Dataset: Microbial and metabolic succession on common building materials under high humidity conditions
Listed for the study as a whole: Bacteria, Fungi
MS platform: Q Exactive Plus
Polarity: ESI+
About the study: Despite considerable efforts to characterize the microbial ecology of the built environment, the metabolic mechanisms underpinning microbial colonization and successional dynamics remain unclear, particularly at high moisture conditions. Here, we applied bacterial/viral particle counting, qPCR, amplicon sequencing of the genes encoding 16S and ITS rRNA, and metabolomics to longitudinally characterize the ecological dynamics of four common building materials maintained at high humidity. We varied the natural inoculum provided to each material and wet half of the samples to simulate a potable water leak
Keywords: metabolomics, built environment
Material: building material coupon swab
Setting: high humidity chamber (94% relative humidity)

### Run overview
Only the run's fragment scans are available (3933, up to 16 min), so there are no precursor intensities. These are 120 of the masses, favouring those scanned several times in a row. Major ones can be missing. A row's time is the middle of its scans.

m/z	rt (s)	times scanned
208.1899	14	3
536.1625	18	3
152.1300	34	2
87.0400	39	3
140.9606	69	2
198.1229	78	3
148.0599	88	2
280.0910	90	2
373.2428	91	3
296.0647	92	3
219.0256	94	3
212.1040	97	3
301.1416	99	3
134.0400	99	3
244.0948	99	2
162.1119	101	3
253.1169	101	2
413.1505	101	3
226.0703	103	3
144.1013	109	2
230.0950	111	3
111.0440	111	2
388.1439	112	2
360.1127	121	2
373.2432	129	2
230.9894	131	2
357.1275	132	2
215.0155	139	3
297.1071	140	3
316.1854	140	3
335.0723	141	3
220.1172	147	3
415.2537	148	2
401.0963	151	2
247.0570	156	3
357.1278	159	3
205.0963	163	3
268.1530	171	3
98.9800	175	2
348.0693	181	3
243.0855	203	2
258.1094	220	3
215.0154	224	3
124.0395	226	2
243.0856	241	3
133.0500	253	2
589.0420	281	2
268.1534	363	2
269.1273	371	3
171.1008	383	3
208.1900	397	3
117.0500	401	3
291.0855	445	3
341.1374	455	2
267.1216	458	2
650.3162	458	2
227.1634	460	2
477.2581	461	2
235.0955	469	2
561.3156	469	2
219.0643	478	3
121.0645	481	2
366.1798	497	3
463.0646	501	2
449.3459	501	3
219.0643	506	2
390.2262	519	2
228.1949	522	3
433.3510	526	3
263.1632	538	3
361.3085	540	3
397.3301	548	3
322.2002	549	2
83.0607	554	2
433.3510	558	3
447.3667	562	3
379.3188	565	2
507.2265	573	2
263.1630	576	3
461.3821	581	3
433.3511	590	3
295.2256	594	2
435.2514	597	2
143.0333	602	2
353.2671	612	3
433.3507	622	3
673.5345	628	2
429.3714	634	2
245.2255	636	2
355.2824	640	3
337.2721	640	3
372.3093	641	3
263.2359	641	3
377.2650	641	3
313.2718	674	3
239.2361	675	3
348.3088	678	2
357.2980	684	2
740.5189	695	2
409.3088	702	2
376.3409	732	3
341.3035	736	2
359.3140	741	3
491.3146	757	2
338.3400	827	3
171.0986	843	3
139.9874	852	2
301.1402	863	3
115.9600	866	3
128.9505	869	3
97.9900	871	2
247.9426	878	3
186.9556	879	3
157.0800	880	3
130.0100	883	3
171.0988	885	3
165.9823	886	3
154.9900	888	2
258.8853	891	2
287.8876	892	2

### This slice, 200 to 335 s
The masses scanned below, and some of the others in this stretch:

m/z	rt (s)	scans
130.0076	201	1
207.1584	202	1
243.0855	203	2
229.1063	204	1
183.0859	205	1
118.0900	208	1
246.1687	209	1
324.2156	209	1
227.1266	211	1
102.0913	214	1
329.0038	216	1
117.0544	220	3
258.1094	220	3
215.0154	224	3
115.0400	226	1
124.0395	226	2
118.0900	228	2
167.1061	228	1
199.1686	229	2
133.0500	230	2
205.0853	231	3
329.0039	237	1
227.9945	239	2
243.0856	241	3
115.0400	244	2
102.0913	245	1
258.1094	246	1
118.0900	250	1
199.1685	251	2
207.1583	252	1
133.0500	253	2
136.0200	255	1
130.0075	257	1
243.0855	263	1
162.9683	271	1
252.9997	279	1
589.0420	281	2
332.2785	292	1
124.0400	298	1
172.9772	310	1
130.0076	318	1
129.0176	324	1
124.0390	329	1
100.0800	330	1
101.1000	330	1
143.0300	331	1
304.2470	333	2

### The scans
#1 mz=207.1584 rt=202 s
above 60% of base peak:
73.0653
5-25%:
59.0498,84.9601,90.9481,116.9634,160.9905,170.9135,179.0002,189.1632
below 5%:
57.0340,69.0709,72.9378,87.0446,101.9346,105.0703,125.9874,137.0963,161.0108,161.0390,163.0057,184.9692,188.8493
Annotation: Ion C10H23O4+, likely [M+H]+ of C10H22O4; structure open. Likely class: Organooxygen compounds.
Ranked candidates for C10H22O4 [M+H]+:
  COCC(C)OCC(C)OCC(C)O 0.42
  2-[2-(2-methoxypropoxy)propoxy]propan-1-ol, COC(C)COC(C)COC(C)CO 0.08
  1-[2-(2-methoxypropoxy)propoxy]propan-2-ol, COC(C)COC(C)COCC(C)O 0.04
  1-[2-(1-methoxypropan-2-yloxy)propoxy]propan-2-ol, COCC(C)OC(C)COCC(C)O 0.03
  1-[1-(2-methoxypropoxy)propan-2-yloxy]propan-2-ol, COC(C)COCC(C)OCC(C)O 0.03
  not listed 0.40
Peak assignments:
  59.0498 = C3H7O+ (C7H16O3 lost)
  73.0653 = C4H9O+ (C6H14O3 lost)
  87.0446 = C4H7O2+

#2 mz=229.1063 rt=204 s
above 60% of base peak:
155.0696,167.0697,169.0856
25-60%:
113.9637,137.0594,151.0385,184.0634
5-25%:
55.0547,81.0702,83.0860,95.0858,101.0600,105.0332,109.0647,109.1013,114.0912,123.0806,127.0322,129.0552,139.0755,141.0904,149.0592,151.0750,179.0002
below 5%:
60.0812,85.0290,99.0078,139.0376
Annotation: Ion C11H17O5+, likely [M+H]+ of C11H16O5; structure open.
Peak assignments:
  55.0547 = C4H7+ (C7H10O5 lost)
  81.0702 = C6H9+ (C5H8O5 lost)
  83.0860 = C6H11+ (C5H6O5 lost)
  85.0290 = C4H5O2+ (C7H12O3 lost)
  95.0858 = C7H11+ (C4H6O5 lost)
  99.0078 = C4H3O3+ (C7H14O2 lost)
  101.0600 = C5H9O2+ (C6H8O3 lost)
  105.0332 = C7H5O+
  109.0647 = C7H9O+ (C4H8O4 lost)
  109.1013 = C8H13+ (C3H4O5 lost)
  123.0806 = C8H11O+ (C3H6O4 lost)
  129.0552 = C6H9O3+ (C5H8O2 lost)
  137.0594 = C8H9O2+ (C3H8O3 lost)
  139.0755 = C8H11O2+ (C3H6O3 lost)
  141.0904 = C8H13O2+ (C3H4O3 lost)
  149.0592 = C9H9O2+
  151.0385 = C8H7O3+
  151.0750 = C9H11O2+ (C2H6O3 lost)
  155.0696 = C8H11O3+ (C3H6O2 lost)
  167.0697 = C9H11O3+ (C2H6O2 lost)
  169.0856 = C9H13O3+ (C2H4O2 lost)

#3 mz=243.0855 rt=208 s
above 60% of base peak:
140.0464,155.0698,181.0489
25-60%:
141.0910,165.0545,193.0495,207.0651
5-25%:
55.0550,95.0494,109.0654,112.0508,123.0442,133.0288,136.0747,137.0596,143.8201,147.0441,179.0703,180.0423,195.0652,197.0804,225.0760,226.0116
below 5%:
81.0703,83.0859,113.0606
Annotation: Ion C11H15O6+, likely [M+H]+ of C11H14O6; structure open. Likely class: Organooxygen compounds.
Ranked candidates for C11H14O6 [M+H]+:
  2,3-dihydroxy-1-(4-hydroxy-3,5-dimethoxyphenyl)propan-1-one, COc1cc(C(=O)C(O)CO)cc(OC)c1O 0.48
  methyl 2-hydroxy-2-(4-hydroxy-3,5-dimethoxyphenyl)acetate, COC(=O)C(O)c1cc(OC)c(O)c(OC)c1 0.04
  not listed 0.48
Peak assignments:
  55.0550 = C4H7+ (C7H8O6 lost)
  81.0703 = C6H9+ (C5H6O6 lost)
  83.0859 = C6H11+ (C5H4O6 lost)
  95.0494 = C6H7O+ (C5H8O5 lost)
  109.0654 = C7H9O+ (C4H6O5 lost)
  123.0442 = C7H7O2+ (C4H8O4 lost)
  133.0288 = C8H5O2+
  137.0596 = C8H9O2+ (C3H6O4 lost)
  140.0464 = C7H8O3+•
  141.0910 = C8H13O2+ (C3H2O4 lost)
  147.0441 = C9H7O2+
  155.0698 = C8H11O3+ (C3H4O3 lost)
  165.0545 = C9H9O3+ (C2H6O3 lost)
  179.0703 = C10H11O3+ (CH2O2 + H2O lost)
  181.0489 = C9H9O4+ (C2H6O2 lost)
  193.0495 = C10H9O4+
  195.0652 = C10H11O4+ (CH4O2 lost)
  197.0804 = C10H13O4+ (CH2O2 lost)
  207.0651 = C11H11O4+ (2 H2O lost)
  225.0760 = C11H13O5+ (H2O lost)

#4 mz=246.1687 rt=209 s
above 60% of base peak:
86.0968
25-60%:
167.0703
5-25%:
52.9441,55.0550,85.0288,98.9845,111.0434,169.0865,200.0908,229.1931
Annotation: Ion formula probably C12H24NO4+. Likely class: Carboxylic acids and derivatives.
Peak assignments:
  55.0550 = C4H7+ (C8H17NO4 lost)
  85.0288 = C4H5O2+ (C8H19NO2 lost)
  86.0968 = C5H12N+ (C7H12O4 lost)
  111.0434 = C6H7O2+
  169.0865 = C9H13O3+

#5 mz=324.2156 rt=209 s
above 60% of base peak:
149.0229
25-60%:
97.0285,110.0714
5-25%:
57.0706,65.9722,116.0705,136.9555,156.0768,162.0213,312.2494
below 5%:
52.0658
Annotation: Composition C18H30NO4+; not identified further. Likely class: Benzene and substituted derivatives.
Peak assignments:
  57.0706 = C4H9+
  97.0285 = C5H5O2+
  149.0229 = C8H5O3+

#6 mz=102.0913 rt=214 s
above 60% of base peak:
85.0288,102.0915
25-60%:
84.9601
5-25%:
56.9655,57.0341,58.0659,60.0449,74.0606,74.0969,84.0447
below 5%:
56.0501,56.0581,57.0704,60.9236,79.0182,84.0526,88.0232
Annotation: Composition C5H12NO+; not identified further.

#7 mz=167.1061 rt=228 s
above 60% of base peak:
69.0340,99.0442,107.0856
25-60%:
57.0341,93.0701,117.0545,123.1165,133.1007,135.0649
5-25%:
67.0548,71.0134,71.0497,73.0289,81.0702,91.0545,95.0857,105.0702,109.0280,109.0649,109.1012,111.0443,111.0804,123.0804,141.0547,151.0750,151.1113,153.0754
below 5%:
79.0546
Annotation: Composition C10H15O2+; not identified further.
Peak assignments:
  57.0341 = C3H5O+ (C7H10O lost)
  67.0548 = C5H7+ (C5H8O2 lost)
  69.0340 = C4H5O+ (C6H10O lost)
  71.0134 = C3H3O2+ (C7H12 lost)
  71.0497 = C4H7O+ (C6H8O lost)
  73.0289 = C3H5O2+ (C7H10 lost)
  81.0702 = C6H9+ (C4H6O2 lost)
  91.0545 = C7H7+ (C3H8O2 lost)
  93.0701 = C7H9+ (C3H6O2 lost)
  95.0857 = C7H11+ (C3H4O2 lost)
  99.0442 = C5H7O2+ (C5H8 lost)
  105.0702 = C8H9+ (C2H6O2 lost)
  107.0856 = C8H11+ (C2H4O2 lost)
  109.0280 = C6H5O2+ (C4H10 lost)
  109.0649 = C7H9O+ (C3H6O lost)
  109.1012 = C8H13+ (C2H2O2 lost)
  111.0443 = C6H7O2+ (C4H8 lost)
  111.0804 = C7H11O+ (C3H4O lost)
  123.0804 = C8H11O+ (C2H4O lost)
  123.1165 = C9H15+ (CO2 lost)
  151.0750 = C9H11O2+ (CH4 lost)

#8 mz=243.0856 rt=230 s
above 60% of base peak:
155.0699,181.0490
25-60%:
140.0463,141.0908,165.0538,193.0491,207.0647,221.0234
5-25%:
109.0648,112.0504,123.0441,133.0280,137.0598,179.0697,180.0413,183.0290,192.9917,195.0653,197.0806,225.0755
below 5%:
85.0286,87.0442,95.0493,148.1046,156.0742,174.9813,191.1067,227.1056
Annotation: Ion C11H15O6+, likely [M+H]+ of C11H14O6; structure open. Likely class: Organooxygen compounds.
Ranked candidates for C11H14O6 [M+H]+:
  2,3-dihydroxy-1-(4-hydroxy-3,5-dimethoxyphenyl)propan-1-one, COc1cc(C(=O)C(O)CO)cc(OC)c1O 0.48
  methyl 2-hydroxy-2-(4-hydroxy-3,5-dimethoxyphenyl)acetate, COC(=O)C(O)c1cc(OC)c(O)c(OC)c1 0.04
  not listed 0.48
Peak assignments:
  85.0286 = C4H5O2+ (C7H10O4 lost)
  95.0493 = C6H7O+ (C5H8O5 lost)
  109.0648 = C7H9O+ (C4H6O5 lost)
  123.0441 = C7H7O2+ (C4H8O4 lost)
  133.0280 = C8H5O2+
  137.0598 = C8H9O2+ (C3H6O4 lost)
  140.0463 = C7H8O3+•
  141.0908 = C8H13O2+ (C3H2O4 lost)
  155.0699 = C8H11O3+ (C3H4O3 lost)
  165.0538 = C9H9O3+ (C2H6O3 lost)
  179.0697 = C10H11O3+ (CH2O2 + H2O lost)
  181.0490 = C9H9O4+ (C2H6O2 lost)
  183.0290 = C8H7O5+ (C3H8O lost)
  193.0491 = C10H9O4+
  195.0653 = C10H11O4+ (CH4O2 lost)
  197.0806 = C10H13O4+ (CH2O2 lost)
  207.0647 = C11H11O4+ (2 H2O lost)
  225.0755 = C11H13O5+ (H2O lost)

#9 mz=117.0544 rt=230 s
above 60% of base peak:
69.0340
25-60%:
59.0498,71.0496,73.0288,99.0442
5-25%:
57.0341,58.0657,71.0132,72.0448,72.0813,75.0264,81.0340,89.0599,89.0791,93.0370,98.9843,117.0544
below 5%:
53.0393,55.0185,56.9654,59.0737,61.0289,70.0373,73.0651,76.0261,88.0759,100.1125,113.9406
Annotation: Composition C5H9O3+; not identified further.
Peak assignments:
  57.0341 = C3H5O+ (C2H4O2 lost)
  59.0498 = C3H7O+ (C2H2O2 lost)
  69.0340 = C4H5O+ (CH4O2 lost)
  71.0132 = C3H3O2+ (C2H6O lost)
  71.0496 = C4H7O+ (CH2O2 lost)
  73.0288 = C3H5O2+ (C2H4O lost)
  81.0340 = C5H5O+ (2 H2O lost)
  89.0599 = C4H9O2+ (CO lost)
  99.0442 = C5H7O2+ (H2O lost)
  117.0544 = C5H9O3+ precursor

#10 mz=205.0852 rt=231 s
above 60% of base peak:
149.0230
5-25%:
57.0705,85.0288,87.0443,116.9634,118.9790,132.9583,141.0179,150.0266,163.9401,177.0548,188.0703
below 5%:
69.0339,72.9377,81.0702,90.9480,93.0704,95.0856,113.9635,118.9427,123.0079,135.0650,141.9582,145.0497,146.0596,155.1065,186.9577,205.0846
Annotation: Composition C12H13O3+; not identified further.
Peak assignments:
  57.0705 = C4H9+ (C8H4O3 lost)
  85.0288 = C4H5O2+ (C8H8O lost)
  87.0443 = C4H7O2+ (C8H6O lost)
  149.0230 = C8H5O3+ (C4H8 lost)
  177.0548 = C10H9O3+ (C2H4 lost)
  205.0846 = C12H13O3+ precursor

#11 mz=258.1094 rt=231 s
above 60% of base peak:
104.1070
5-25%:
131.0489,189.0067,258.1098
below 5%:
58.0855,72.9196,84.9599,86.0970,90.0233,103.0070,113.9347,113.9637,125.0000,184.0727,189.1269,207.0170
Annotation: Composition C8H21NO6P+; not identified further. Likely class: Glycerophospholipids.
Peak assignments:
  104.1070 = C5H14NO+ (C3H7O5P lost)
  125.0000 = C2H6O4P+ (C6H15NO2 lost)
  258.1098 = C8H21NO6P+ precursor

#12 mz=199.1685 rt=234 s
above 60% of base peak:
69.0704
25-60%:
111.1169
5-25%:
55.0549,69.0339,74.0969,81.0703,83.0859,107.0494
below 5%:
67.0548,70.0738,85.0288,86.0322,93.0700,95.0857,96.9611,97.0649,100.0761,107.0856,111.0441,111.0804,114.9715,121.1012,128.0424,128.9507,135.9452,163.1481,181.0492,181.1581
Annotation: Composition C12H23O2+; not identified further.
Peak assignments:
  55.0549 = C4H7+ (C8H16O2 lost)
  67.0548 = C5H7+ (C7H16O2 lost)
  69.0339 = C4H5O+ (C8H18O lost)
  69.0704 = C5H9+ (C7H14O2 lost)
  81.0703 = C6H9+ (C6H14O2 lost)
  83.0859 = C6H11+ (C6H12O2 lost)
  93.0700 = C7H9+
  111.1169 = C8H15+ (C4H8O2 lost)
  163.1481 = C12H19+ (2 H2O lost)

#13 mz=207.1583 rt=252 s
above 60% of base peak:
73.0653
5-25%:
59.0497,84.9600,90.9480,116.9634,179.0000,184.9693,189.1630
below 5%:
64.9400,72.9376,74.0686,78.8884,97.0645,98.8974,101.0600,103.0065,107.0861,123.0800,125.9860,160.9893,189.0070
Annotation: Ion C10H23O4+, likely [M+H]+ of C10H22O4; structure open. Likely class: Organooxygen compounds.
Ranked candidates for C10H22O4 [M+H]+:
  COCC(C)OCC(C)OCC(C)O 0.18
  2-[2-(2-methoxypropoxy)propoxy]propan-1-ol, COC(C)COC(C)COC(C)CO 0.04
  1-[2-(2-methoxypropoxy)propoxy]propan-2-ol, COC(C)COC(C)COCC(C)O 0.03
  not listed 0.75
Peak assignments:
  59.0497 = C3H7O+ (C7H16O3 lost)
  73.0653 = C4H9O+ (C6H14O3 lost)

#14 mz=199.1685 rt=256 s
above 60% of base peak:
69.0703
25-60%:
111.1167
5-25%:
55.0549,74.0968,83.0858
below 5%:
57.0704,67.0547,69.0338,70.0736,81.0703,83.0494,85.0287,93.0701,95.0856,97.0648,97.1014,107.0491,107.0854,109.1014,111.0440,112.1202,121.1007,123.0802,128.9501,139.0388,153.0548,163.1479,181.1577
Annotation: Composition C12H23O2+; not identified further.
Peak assignments:
  55.0549 = C4H7+ (C8H16O2 lost)
  67.0547 = C5H7+ (C7H16O2 lost)
  69.0703 = C5H9+ (C7H14O2 lost)
  83.0858 = C6H11+ (C6H12O2 lost)
  111.1167 = C8H15+ (C4H8O2 lost)
  163.1479 = C12H19+ (2 H2O lost)

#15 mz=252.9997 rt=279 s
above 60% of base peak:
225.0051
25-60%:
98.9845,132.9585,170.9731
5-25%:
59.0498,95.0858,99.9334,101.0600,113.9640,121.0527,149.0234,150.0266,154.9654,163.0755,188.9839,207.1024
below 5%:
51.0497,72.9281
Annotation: Mass differences fit CO to 225.0051. Fragments with one fitting formula: 101.0600 C5H9O2+. Formula: undetermined. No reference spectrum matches.

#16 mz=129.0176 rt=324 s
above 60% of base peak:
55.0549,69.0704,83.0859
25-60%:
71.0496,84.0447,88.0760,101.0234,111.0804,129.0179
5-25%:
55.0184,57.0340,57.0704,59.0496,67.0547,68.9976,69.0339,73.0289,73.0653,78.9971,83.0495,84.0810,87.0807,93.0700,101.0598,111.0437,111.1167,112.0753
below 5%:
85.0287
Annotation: Mass differences fit CO to 101.0234, C2H4O2 to 68.9976, C2H2O3 to 55.0184. Fragments with one fitting formula: 101.0234 C4H5O3+, 73.0289 C3H5O2+, 69.0339 C4H5O+, 57.0340 C3H5O+, 55.0184 C3H3O+. Formula: undetermined. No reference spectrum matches.

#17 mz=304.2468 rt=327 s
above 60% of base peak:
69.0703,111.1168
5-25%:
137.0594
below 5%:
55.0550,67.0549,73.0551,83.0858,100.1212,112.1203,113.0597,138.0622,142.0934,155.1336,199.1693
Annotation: Composition C16H34NO4+; not identified further. Likely class: Carboxylic acids and derivatives.
Peak assignments:
  69.0703 = C5H9+
  111.1168 = C8H15+ (C8H19NO4 lost)
  137.0594 = C8H9O2+

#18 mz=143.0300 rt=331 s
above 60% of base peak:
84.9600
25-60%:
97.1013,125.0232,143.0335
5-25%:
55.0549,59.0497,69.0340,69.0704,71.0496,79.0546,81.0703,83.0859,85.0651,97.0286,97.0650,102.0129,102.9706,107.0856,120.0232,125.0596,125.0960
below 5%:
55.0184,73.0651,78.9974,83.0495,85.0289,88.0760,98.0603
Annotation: Fragments with one fitting formula: 71.0496 C4H7O+, 55.0549 C4H7+. Formula: undetermined. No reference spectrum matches.

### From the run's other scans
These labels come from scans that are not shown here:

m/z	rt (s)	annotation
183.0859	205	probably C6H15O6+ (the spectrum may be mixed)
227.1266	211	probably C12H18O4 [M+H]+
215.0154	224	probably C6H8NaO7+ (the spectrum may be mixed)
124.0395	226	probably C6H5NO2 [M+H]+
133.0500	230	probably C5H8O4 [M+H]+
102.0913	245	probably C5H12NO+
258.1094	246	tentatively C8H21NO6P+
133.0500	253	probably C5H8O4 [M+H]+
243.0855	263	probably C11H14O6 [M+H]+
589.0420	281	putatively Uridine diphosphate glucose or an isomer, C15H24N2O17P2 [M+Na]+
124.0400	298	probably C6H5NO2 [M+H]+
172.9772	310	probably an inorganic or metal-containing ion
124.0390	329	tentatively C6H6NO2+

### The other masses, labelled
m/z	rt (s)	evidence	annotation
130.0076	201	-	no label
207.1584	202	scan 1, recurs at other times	probably C10H22O4 [M+H]+ (perhaps background, or a peak's tail)
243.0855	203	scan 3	probably C11H14O6 [M+H]+
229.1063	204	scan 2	probably C11H16O5 [M+H]+
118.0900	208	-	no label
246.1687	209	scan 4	tentatively C12H24NO4+
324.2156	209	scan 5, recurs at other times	C18H30NO4+ (perhaps background, or a peak's tail)
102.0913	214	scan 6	probably C5H12NO+
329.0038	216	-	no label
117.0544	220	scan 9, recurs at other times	C5H9O3+ (perhaps background, or a peak's tail)
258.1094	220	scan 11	C8H21NO6P+
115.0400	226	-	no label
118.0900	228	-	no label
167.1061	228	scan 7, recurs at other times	C10H15O2+ (perhaps background, or a peak's tail)
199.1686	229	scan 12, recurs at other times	C12H23O2+ (perhaps background, or a peak's tail)
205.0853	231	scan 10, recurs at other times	C12H13O3+ (perhaps background, or a peak's tail)
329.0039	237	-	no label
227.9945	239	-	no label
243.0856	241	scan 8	probably C11H14O6 [M+H]+
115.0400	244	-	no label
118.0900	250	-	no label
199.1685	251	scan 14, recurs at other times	C12H23O2+ (perhaps background, or a peak's tail)
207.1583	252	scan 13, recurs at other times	probably C10H22O4 [M+H]+ (perhaps background, or a peak's tail)
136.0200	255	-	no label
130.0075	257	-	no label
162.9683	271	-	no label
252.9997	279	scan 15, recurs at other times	no label (perhaps background, or a peak's tail)
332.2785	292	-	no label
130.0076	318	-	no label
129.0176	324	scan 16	no label
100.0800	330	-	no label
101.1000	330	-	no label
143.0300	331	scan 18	no label
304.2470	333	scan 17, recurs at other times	C16H34NO4+ (perhaps background, or a peak's tail)